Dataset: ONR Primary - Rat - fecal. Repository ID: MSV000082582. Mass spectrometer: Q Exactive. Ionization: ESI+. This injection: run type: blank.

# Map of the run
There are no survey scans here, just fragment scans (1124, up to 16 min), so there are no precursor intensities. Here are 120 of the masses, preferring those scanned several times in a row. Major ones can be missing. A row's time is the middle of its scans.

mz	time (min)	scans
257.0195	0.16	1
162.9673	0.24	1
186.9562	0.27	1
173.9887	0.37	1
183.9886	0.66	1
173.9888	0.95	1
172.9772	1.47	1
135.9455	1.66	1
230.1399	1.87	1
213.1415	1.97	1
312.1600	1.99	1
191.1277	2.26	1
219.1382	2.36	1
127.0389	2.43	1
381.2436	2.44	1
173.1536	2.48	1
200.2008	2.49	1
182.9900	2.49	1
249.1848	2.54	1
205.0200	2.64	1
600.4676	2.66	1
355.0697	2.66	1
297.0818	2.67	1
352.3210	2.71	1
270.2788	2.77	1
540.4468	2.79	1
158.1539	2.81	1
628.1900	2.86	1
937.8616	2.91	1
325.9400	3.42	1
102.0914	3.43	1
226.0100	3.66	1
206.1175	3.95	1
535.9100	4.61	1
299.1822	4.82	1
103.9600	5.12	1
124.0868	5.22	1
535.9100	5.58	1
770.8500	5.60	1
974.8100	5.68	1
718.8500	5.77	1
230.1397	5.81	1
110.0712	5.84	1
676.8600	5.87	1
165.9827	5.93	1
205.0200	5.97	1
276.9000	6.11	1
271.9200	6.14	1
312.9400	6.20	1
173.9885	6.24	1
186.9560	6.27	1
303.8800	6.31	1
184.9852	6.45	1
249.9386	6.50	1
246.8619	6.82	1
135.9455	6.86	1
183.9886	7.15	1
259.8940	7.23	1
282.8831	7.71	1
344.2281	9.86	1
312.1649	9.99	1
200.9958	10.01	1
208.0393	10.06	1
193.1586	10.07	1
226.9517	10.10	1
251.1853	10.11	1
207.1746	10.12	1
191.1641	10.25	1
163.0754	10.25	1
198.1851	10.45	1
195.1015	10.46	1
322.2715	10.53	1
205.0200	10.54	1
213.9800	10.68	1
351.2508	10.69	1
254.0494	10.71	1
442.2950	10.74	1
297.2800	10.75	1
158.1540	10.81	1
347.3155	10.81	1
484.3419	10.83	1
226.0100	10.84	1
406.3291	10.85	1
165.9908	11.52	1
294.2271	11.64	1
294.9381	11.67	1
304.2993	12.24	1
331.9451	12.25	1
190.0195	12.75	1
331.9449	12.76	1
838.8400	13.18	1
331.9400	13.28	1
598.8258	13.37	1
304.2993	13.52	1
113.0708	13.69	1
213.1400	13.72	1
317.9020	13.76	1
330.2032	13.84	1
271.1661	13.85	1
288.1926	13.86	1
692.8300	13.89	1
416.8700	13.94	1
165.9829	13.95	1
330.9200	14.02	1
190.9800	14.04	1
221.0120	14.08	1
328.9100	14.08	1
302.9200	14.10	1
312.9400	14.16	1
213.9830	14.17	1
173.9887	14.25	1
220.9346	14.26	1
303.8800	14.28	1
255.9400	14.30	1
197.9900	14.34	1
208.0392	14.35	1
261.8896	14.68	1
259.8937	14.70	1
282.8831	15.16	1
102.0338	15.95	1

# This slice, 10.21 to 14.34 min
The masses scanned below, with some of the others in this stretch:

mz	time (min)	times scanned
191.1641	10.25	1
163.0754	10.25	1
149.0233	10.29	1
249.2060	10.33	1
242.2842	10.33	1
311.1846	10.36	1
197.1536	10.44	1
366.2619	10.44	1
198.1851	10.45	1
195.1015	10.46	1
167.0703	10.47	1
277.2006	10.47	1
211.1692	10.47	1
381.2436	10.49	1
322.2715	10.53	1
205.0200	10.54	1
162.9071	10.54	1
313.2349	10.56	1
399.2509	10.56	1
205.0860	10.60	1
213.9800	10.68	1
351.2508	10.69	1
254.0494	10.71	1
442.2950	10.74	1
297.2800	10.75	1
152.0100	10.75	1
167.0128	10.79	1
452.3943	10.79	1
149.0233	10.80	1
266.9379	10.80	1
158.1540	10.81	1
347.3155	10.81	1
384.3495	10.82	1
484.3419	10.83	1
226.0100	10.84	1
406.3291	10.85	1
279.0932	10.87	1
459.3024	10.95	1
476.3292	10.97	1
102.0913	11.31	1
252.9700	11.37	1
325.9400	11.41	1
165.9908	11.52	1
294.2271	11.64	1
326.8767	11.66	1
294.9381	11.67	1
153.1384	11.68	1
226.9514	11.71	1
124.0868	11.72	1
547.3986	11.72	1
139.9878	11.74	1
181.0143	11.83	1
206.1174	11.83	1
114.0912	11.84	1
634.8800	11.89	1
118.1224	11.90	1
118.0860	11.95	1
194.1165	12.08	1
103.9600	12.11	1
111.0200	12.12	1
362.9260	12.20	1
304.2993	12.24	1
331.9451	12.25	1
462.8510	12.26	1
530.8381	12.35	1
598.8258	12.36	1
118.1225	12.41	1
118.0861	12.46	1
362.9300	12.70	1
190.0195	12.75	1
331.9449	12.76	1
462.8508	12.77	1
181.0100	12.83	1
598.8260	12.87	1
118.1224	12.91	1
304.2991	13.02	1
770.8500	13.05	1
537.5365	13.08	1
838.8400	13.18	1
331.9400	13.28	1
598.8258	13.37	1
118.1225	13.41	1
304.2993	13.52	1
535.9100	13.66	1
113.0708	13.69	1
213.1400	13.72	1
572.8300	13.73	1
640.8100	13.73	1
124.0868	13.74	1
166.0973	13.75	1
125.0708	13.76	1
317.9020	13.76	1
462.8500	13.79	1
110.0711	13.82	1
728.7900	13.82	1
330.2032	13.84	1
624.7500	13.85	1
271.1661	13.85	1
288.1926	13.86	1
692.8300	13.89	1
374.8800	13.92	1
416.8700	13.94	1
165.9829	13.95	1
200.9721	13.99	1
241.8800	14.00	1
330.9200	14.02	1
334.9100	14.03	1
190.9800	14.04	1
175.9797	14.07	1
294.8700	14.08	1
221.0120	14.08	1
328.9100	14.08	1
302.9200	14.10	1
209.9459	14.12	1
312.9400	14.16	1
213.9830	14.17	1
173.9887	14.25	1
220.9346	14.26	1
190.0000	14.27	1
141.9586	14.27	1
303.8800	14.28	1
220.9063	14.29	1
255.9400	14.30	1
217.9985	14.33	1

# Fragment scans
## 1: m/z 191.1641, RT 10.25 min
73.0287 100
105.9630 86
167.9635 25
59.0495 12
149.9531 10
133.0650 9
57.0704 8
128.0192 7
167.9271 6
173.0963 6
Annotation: Best ion formula, uncertain: C10H23O3+. This spectrum alone may not be enough to confirm it. Much of the strong signal is not assigned to this ion.

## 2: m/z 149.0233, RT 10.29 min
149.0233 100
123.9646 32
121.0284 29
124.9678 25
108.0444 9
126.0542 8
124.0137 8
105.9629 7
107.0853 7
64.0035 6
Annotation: Best ion formula, uncertain: C8H5O3+.

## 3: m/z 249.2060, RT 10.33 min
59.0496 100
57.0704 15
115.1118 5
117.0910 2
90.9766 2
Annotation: Ion C13H29O4+, likely [M+H]+ of C13H28O4; structure open.
Structure candidates for C13H28O4 [M+H]+, most likely first:
- 0.11 Tri(propylene glycol) butyl ether, CCCCOCC(C)OCC(C)OCC(C)O
- 0.04 2-[2-(2-butoxypropoxy)propoxy]propan-1-ol, CCCCOC(C)COC(C)COC(C)CO
- 0.03 3-[3-(3-butoxypropoxy)propoxy]propan-1-ol, CCCCOCCCOCCCOCCCO
- 0.82 something else
Peaks:
- 57.0704 C4H9+
- 59.0496 C3H7O+
- 115.1118 C7H15O+

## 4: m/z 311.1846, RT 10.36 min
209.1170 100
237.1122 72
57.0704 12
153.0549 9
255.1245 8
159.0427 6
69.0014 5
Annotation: Ion C17H27O5+, likely [M+H]+ of C17H26O5; structure open.
Peaks:
- 57.0704 C4H9+
- 153.0549 C8H9O3+
- 159.0427 C10H7O2+
- 209.1170 C12H17O3+
- 237.1122 C13H17O4+ (loss of C4H10O)
- 255.1245 C13H19O5+ (loss of C4H8)

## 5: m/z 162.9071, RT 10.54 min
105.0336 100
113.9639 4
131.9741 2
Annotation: Likely inorganic or metal-containing ion. A better scan would help confirm this.

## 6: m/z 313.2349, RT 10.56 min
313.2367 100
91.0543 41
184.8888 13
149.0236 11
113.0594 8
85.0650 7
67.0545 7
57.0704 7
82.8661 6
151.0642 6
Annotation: Best ion formula, uncertain: C18H33O4+. This spectrum alone may not be enough to confirm it.
Peaks:
- 57.0704 C4H9+
- 67.0545 C5H7+
- 85.0650 C5H9O+
- 91.0543 C7H7+
- 113.0594 C6H9O2+
- 313.2367 precursor

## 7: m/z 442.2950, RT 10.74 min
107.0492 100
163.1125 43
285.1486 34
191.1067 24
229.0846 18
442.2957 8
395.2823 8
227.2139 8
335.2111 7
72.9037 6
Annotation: Ion C27H40NO4+, likely [M+NH4]+ of C27H36O4; structure open. A better scan would help confirm this.
Peaks:
- 107.0492 C7H7O+
- 163.1125 C11H15O+
- 191.1067 C12H15O2+
- 229.0846 C14H13O3+
- 285.1486 C18H21O3+
- 442.2957 precursor

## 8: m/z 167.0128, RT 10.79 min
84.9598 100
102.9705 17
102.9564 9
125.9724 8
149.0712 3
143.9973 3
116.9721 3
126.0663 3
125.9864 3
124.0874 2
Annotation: Likely inorganic or metal-containing ion.

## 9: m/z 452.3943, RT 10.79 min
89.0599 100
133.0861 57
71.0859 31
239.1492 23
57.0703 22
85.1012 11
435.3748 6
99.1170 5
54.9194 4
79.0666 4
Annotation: Ion C24H54NO6+, likely [M+NH4]+ of C24H50O6; structure open.
Structure candidates for C24H50O6 [M+NH4]+, most likely first:
- 0.52 CCCCCCCCCCCCCCOCCOCCOCCOCCOCCO
- 0.48 something else
Peaks:
- 57.0703 C4H9+
- 71.0859 C5H11+
- 85.1012 C6H13+
- 99.1170 C7H15+
- 239.1492 C10H23O6+

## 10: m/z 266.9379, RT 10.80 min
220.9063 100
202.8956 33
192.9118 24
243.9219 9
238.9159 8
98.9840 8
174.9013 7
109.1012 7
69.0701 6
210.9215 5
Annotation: Likely inorganic or metal-containing ion.

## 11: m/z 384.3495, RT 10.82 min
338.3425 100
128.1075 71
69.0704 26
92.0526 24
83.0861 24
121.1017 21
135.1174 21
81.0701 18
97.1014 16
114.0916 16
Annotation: Best ion formula, uncertain: C23H46NO3+.
Peaks:
- 69.0704 C5H9+
- 81.0701 C6H9+
- 83.0861 C6H11+
- 97.1014 C7H13+
- 114.0916 C6H12NO+
- 121.1017 C9H13+
- 128.1075 C7H14NO+
- 135.1174 C10H15+
- 338.3425 C22H44NO+ (loss of CH2O2)

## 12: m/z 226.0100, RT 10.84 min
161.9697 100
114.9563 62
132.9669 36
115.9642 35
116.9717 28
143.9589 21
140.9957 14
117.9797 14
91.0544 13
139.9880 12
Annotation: Likely inorganic or metal-containing ion.

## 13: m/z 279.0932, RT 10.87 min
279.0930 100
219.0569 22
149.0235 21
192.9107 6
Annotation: Best ion formula, uncertain: C18H16OP+. A better scan would help confirm this.

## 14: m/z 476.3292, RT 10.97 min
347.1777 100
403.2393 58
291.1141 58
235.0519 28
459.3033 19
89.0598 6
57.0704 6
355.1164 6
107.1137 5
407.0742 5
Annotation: [M+NH4]+ of C28H43O3P; best candidate, uncertain: bis(2,4-ditert-butylphenyl) hydrogen phosphite, CC(C)(C)c1ccc(OP(O)Oc2ccc(C(C)(C)C)cc2C(C)(C)C)c(C(C)(C)C)c1.
Structure candidates for C28H43O3P [M+NH4]+, most likely first:
- 0.56 bis(2,4-ditert-butylphenyl) hydrogen phosphite, CC(C)(C)c1ccc(OP(O)Oc2ccc(C(C)(C)C)cc2C(C)(C)C)c(C(C)(C)C)c1
- 0.44 something else
Peaks:
- 57.0704 C4H9+
- 235.0519 C12H12O3P+
- 291.1141 C16H20O3P+
- 347.1777 C20H28O3P+
- 403.2393 C24H36O3P+ (loss of C4H11N)
- 459.3033 C28H44O3P+ (loss of NH3)

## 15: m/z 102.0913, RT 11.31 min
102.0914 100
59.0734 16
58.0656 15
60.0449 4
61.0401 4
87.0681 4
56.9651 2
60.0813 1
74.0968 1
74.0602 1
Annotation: Composition C5H12NO+; not identified further.
Peaks:
- 58.0656 C3H8N+ (loss of C2H4O)
- 60.0449 C2H6NO+ (loss of C3H6)
- 60.0813 C3H10N+ (loss of C2H2O)
- 74.0602 C3H8NO+ (loss of C2H4)
- 74.0968 C4H12N+ (loss of CO)
- 102.0914 precursor

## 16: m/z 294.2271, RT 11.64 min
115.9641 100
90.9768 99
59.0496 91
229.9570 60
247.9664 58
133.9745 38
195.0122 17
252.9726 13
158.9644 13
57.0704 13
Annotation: Likely inorganic or metal-containing ion.

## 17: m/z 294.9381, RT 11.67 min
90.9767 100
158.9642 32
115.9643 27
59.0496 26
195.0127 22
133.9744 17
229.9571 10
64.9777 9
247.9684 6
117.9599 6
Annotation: Likely salt cluster ion.

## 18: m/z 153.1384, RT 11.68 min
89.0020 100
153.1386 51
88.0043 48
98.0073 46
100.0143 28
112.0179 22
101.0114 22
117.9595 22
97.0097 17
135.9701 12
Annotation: Composition C9H17N2+; not identified further. This ion alone may not settle the call. Much of the strong signal is not assigned to this ion.

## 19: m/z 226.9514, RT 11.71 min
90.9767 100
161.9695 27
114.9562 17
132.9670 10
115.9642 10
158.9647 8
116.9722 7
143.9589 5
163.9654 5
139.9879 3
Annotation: Likely salt cluster ion.

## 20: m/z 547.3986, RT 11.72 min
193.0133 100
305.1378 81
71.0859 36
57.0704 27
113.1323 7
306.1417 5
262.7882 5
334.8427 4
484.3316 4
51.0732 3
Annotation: Ion C33H55O6+, likely [M+H]+ of C33H54O6; structure open.
Peaks:
- 57.0704 C4H9+
- 71.0859 C5H11+
- 113.1323 C8H17+
- 193.0133 C9H5O5+
- 305.1378 C17H21O5+

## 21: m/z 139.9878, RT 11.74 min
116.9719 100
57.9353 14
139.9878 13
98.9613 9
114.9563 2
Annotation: Likely inorganic or metal-containing ion.

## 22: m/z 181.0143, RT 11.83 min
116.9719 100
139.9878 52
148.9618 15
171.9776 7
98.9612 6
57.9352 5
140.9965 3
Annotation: Likely inorganic or metal-containing ion.

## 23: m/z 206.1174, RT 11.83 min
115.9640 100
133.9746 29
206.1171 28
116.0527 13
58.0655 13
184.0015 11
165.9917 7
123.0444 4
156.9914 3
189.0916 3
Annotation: Best ion formula, uncertain: C12H16NO2+. This spectrum alone may not be enough to confirm it. Much of the strong signal is not assigned to this ion.

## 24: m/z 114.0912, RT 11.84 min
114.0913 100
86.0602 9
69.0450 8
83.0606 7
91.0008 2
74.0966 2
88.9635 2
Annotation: Ion C6H12NO+, likely [M+H]+ of C6H11NO; structure open.

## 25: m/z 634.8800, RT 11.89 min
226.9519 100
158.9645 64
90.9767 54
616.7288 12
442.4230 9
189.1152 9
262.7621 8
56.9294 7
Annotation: Likely salt cluster ion.

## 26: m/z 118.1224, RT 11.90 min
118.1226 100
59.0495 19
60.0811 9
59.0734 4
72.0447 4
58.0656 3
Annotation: [M]+ of C6H16NO; best candidate, uncertain: 2-methylcholine, CC(O)C[N+](C)(C)C. Likely class: Organonitrogen compounds.
Structure candidates for C6H16NO [M]+, most likely first:
- 0.66 2-methylcholine, CC(O)C[N+](C)(C)C
- 0.07 3-hydroxypropyl(trimethyl)azanium, C[N+](C)(C)CCCO
- 0.27 something else
Peaks:
- 58.0656 C3H8N+ (loss of C3H8O)
- 59.0495 C3H7O+ (loss of C3H9N)
- 60.0811 C3H10N+ (loss of C3H6O)
- 118.1226 precursor

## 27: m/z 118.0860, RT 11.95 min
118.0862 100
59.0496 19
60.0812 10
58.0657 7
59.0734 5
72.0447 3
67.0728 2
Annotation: Composition C5H12NO2+; not identified further.
Peaks:
- 58.0657 C3H8N+ (loss of C2H4O2)
- 59.0496 C3H7O+ (loss of C2H5NO)
- 60.0812 C3H10N+ (loss of C2H2O2)
- 72.0447 C3H6NO+ (loss of C2H6O)
- 118.0862 precursor

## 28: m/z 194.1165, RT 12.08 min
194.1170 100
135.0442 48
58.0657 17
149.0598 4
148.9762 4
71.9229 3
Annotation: Ion C11H16NO2+, likely [M+H]+ of C11H15NO2; structure open.
Structure candidates for C11H15NO2 [M+H]+, most likely first:
- 0.13 Butyl 4-aminobenzoate, CCCCOC(=O)c1ccc(N)cc1
- 0.87 something else
Peaks:
- 58.0657 C3H8N+
- 135.0442 C8H7O2+ (loss of C3H9N)
- 149.0598 C9H9O2+ (loss of C2H7N)
- 194.1170 precursor

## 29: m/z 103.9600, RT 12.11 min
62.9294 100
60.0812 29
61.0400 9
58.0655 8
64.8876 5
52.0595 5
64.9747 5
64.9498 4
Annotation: No annotation.

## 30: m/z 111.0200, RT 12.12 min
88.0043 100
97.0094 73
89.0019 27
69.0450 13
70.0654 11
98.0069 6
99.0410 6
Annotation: Unassigned.

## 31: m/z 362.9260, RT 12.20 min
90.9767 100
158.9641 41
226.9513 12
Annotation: Likely salt cluster ion.

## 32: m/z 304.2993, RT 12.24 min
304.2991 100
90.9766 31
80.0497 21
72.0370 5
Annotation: Best ion formula, uncertain: C21H38N+.

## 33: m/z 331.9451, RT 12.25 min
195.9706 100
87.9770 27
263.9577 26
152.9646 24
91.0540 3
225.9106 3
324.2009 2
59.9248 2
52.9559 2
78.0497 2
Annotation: Likely inorganic or metal-containing ion.

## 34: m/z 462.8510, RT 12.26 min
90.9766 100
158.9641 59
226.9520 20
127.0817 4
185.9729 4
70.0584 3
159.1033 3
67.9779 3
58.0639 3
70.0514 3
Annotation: Reads as salt cluster ion (C4H8O10Cl2Na6K+).

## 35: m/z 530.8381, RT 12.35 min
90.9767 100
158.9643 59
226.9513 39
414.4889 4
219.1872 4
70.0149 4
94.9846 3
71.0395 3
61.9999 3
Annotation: Reads as salt cluster ion (C5H9O12Cl2Na7K+).

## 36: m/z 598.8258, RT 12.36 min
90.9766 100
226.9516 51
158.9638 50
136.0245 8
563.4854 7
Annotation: Likely inorganic or metal-containing ion.

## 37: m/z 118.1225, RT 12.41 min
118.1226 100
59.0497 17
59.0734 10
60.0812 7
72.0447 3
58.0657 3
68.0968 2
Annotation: [M]+ of C6H16NO; best candidate, uncertain: 2-methylcholine, CC(O)C[N+](C)(C)C.
Structure candidates for C6H16NO [M]+, most likely first:
- 0.65 2-methylcholine, CC(O)C[N+](C)(C)C
- 0.07 3-hydroxypropyl(trimethyl)azanium, C[N+](C)(C)CCCO
- 0.28 something else
Peaks:
- 58.0657 C3H8N+ (loss of C3H8O)
- 59.0497 C3H7O+ (loss of C3H9N)
- 60.0812 C3H10N+ (loss of C3H6O)
- 118.1226 precursor

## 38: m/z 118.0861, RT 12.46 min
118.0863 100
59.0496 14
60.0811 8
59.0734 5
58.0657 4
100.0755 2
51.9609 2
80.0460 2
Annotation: Composition C5H12NO2+; not identified further.
Peaks:
- 58.0657 C3H8N+ (loss of C2H4O2)
- 59.0496 C3H7O+ (loss of C2H5NO)
- 60.0811 C3H10N+ (loss of C2H2O2)
- 100.0755 C5H10NO+ (loss of H2O)
- 118.0863 precursor

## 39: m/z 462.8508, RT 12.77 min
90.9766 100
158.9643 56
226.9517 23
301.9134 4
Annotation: Reads as salt cluster ion (C4H8O10Cl2Na6K+).

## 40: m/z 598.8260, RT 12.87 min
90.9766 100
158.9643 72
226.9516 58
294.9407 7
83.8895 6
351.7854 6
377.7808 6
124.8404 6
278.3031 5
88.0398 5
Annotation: Likely inorganic or metal-containing ion.

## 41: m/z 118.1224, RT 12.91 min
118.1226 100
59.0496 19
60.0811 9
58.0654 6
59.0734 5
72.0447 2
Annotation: [M]+ of C6H16NO; best candidate, uncertain: 2-methylcholine, CC(O)C[N+](C)(C)C. Likely class: Organonitrogen compounds.
Structure candidates for C6H16NO [M]+, most likely first:
- 0.66 2-methylcholine, CC(O)C[N+](C)(C)C
- 0.07 3-hydroxypropyl(trimethyl)azanium, C[N+](C)(C)CCCO
- 0.27 something else
Peaks:
- 58.0654 C3H8N+ (loss of C3H8O)
- 59.0496 C3H7O+ (loss of C3H9N)
- 60.0811 C3H10N+ (loss of C3H6O)
- 118.1226 precursor

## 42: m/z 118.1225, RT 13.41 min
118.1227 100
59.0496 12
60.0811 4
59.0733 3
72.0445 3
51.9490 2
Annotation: Composition C6H16NO+; not identified further. Likely class: Organonitrogen compounds.
Peaks:
- 59.0496 C3H7O+ (loss of C3H9N)
- 60.0811 C3H10N+ (loss of C3H6O)
- 118.1227 precursor

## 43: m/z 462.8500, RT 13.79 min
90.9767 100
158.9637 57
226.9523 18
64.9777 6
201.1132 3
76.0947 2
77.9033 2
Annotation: Reads as salt cluster ion (C4H8O10Cl2Na6K+).

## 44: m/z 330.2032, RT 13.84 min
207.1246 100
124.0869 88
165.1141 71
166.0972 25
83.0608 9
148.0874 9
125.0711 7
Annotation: Formula candidates: C15H28N3O5+, score 0.15.

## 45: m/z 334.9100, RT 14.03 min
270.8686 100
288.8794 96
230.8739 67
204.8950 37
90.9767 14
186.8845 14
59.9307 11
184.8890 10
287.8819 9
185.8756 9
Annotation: Likely inorganic or metal-containing ion.

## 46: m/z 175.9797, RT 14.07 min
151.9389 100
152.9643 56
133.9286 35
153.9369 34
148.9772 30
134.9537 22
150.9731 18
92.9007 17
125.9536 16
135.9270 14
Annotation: Likely inorganic or metal-containing ion.

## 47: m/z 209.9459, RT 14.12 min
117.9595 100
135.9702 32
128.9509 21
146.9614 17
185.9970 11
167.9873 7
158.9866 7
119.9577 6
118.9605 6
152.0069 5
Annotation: Likely inorganic or metal-containing ion.

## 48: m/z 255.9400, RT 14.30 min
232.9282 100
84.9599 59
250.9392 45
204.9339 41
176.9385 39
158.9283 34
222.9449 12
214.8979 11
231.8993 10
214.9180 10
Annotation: Likely inorganic or metal-containing ion.

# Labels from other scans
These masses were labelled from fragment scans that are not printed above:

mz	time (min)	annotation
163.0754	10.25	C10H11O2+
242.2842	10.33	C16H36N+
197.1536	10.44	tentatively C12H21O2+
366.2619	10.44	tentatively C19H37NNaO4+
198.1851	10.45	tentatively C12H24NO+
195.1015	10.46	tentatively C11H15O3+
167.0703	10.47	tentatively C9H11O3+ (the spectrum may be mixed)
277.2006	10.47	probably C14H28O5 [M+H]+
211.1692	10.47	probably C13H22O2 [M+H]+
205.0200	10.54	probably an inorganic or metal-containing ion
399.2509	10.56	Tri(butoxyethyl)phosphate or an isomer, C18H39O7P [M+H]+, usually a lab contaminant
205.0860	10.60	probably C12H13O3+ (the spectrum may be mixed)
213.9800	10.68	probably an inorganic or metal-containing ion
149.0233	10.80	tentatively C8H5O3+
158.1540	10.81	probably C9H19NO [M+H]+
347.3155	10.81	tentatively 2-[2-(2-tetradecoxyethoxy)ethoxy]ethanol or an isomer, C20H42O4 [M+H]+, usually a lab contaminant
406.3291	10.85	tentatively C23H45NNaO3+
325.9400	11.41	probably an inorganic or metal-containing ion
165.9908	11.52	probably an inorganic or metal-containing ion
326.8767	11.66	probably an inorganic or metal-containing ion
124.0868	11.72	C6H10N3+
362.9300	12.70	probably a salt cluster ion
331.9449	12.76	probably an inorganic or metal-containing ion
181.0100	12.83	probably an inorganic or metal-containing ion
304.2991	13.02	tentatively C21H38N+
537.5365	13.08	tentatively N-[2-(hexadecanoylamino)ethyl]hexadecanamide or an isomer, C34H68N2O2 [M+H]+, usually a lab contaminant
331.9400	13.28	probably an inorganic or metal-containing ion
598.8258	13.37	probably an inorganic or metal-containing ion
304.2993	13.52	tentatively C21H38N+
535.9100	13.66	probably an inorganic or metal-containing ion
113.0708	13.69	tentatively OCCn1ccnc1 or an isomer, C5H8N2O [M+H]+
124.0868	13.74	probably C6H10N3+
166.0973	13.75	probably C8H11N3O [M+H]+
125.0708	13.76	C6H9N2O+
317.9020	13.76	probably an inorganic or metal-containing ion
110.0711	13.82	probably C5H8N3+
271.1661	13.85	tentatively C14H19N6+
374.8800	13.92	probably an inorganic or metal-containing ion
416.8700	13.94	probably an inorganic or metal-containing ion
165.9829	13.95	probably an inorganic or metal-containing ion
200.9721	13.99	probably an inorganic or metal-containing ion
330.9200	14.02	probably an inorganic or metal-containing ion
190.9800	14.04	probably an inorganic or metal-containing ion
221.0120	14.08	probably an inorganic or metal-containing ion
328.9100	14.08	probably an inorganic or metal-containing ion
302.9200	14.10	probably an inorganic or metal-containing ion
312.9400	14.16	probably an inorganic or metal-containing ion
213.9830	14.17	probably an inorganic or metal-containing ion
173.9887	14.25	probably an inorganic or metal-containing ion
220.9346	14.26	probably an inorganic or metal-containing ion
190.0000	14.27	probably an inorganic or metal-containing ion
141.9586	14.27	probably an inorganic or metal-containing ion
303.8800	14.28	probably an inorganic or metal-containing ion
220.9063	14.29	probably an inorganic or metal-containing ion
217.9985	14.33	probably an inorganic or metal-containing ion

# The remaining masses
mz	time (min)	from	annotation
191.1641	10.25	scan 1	tentatively C10H23O3+ (the spectrum may be mixed)
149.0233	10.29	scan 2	tentatively C8H5O3+
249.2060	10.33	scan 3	probably C13H28O4 [M+H]+
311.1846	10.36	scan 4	probably C17H26O5 [M+H]+
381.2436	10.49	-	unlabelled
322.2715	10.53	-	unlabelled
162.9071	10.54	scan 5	probably an inorganic or metal-containing ion
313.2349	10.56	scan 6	tentatively C18H33O4+
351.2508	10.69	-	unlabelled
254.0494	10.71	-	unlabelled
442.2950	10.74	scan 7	probably C27H36O4 [M+NH4]+
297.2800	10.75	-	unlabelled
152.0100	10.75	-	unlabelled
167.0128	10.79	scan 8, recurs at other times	probably an inorganic or metal-containing ion (perhaps background, or a peak's tail)
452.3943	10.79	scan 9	probably C24H50O6 [M+NH4]+
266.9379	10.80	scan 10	probably an inorganic or metal-containing ion
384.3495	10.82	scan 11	tentatively C23H46NO3+
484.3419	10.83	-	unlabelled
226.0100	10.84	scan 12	probably an inorganic or metal-containing ion
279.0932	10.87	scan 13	tentatively C18H16OP+
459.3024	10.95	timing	probably [M+H]+ of the molecule that gives 476.3292 (C28H43O3P), usually a lab contaminant
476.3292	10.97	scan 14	tentatively bis(2,4-ditert-butylphenyl) hydrogen phosphite, C28H43O3P [M+NH4]+, usually a lab contaminant
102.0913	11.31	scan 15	C5H12NO+
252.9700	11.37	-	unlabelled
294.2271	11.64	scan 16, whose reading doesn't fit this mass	unlabelled
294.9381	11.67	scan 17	probably a salt cluster ion
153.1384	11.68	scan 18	probably C9H17N2+ (the spectrum may be mixed)
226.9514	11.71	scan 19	probably a salt cluster ion
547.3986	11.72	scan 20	probably C33H54O6 [M+H]+
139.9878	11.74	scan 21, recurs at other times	probably an inorganic or metal-containing ion (perhaps background, or a peak's tail)
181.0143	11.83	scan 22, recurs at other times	probably an inorganic or metal-containing ion (perhaps background, or a peak's tail)
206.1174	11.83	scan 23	tentatively C12H16NO2+ (the spectrum may be mixed)
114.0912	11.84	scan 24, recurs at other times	probably C6H11NO [M+H]+ (perhaps background, or a peak's tail)
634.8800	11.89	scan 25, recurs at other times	probably a salt cluster ion (perhaps background, or a peak's tail)
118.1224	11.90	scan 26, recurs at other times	tentatively 2-methylcholine, C6H16NO [M]+ (perhaps background, or a peak's tail)
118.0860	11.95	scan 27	C5H12NO2+
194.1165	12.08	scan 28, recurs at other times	probably C11H15NO2 [M+H]+ (perhaps background, or a peak's tail)
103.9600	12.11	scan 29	unlabelled
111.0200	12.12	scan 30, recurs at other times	unlabelled (perhaps background, or a peak's tail)
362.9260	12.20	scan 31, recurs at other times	probably a salt cluster ion (perhaps background, or a peak's tail)
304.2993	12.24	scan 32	tentatively C21H38N+
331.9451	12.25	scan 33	probably an inorganic or metal-containing ion
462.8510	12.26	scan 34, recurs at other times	probably a salt cluster ion (perhaps background, or a peak's tail)
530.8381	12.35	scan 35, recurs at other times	probably a salt cluster ion (perhaps background, or a peak's tail)
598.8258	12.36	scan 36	probably an inorganic or metal-containing ion
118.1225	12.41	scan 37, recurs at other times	tentatively 2-methylcholine, C6H16NO [M]+ (perhaps background, or a peak's tail)
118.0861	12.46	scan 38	C5H12NO2+
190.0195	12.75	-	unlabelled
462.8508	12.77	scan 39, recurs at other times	probably a salt cluster ion (perhaps background, or a peak's tail)
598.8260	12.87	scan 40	probably an inorganic or metal-containing ion
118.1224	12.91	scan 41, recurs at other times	tentatively 2-methylcholine, C6H16NO [M]+ (perhaps background, or a peak's tail)
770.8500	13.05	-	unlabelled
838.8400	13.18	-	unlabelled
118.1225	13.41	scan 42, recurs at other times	C6H16NO+ (perhaps background, or a peak's tail)
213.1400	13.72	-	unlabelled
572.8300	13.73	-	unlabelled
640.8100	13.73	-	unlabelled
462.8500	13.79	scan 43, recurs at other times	probably a salt cluster ion (perhaps background, or a peak's tail)
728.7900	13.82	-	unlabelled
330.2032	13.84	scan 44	unlabelled
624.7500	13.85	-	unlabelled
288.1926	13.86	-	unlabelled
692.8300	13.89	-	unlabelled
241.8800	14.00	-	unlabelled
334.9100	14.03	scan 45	probably an inorganic or metal-containing ion
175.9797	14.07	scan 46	probably an inorganic or metal-containing ion
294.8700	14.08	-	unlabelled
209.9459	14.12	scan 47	probably an inorganic or metal-containing ion
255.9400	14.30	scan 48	probably an inorganic or metal-containing ion

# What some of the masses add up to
- At 10.97 min, 2 masses probably come from one molecule, tentatively bis(2,4-ditert-butylphenyl) hydrogen phosphite (C28H43O3P), usually a lab contaminant: 476.3292 [M+NH4]+ and 459.3024 [M+H]+.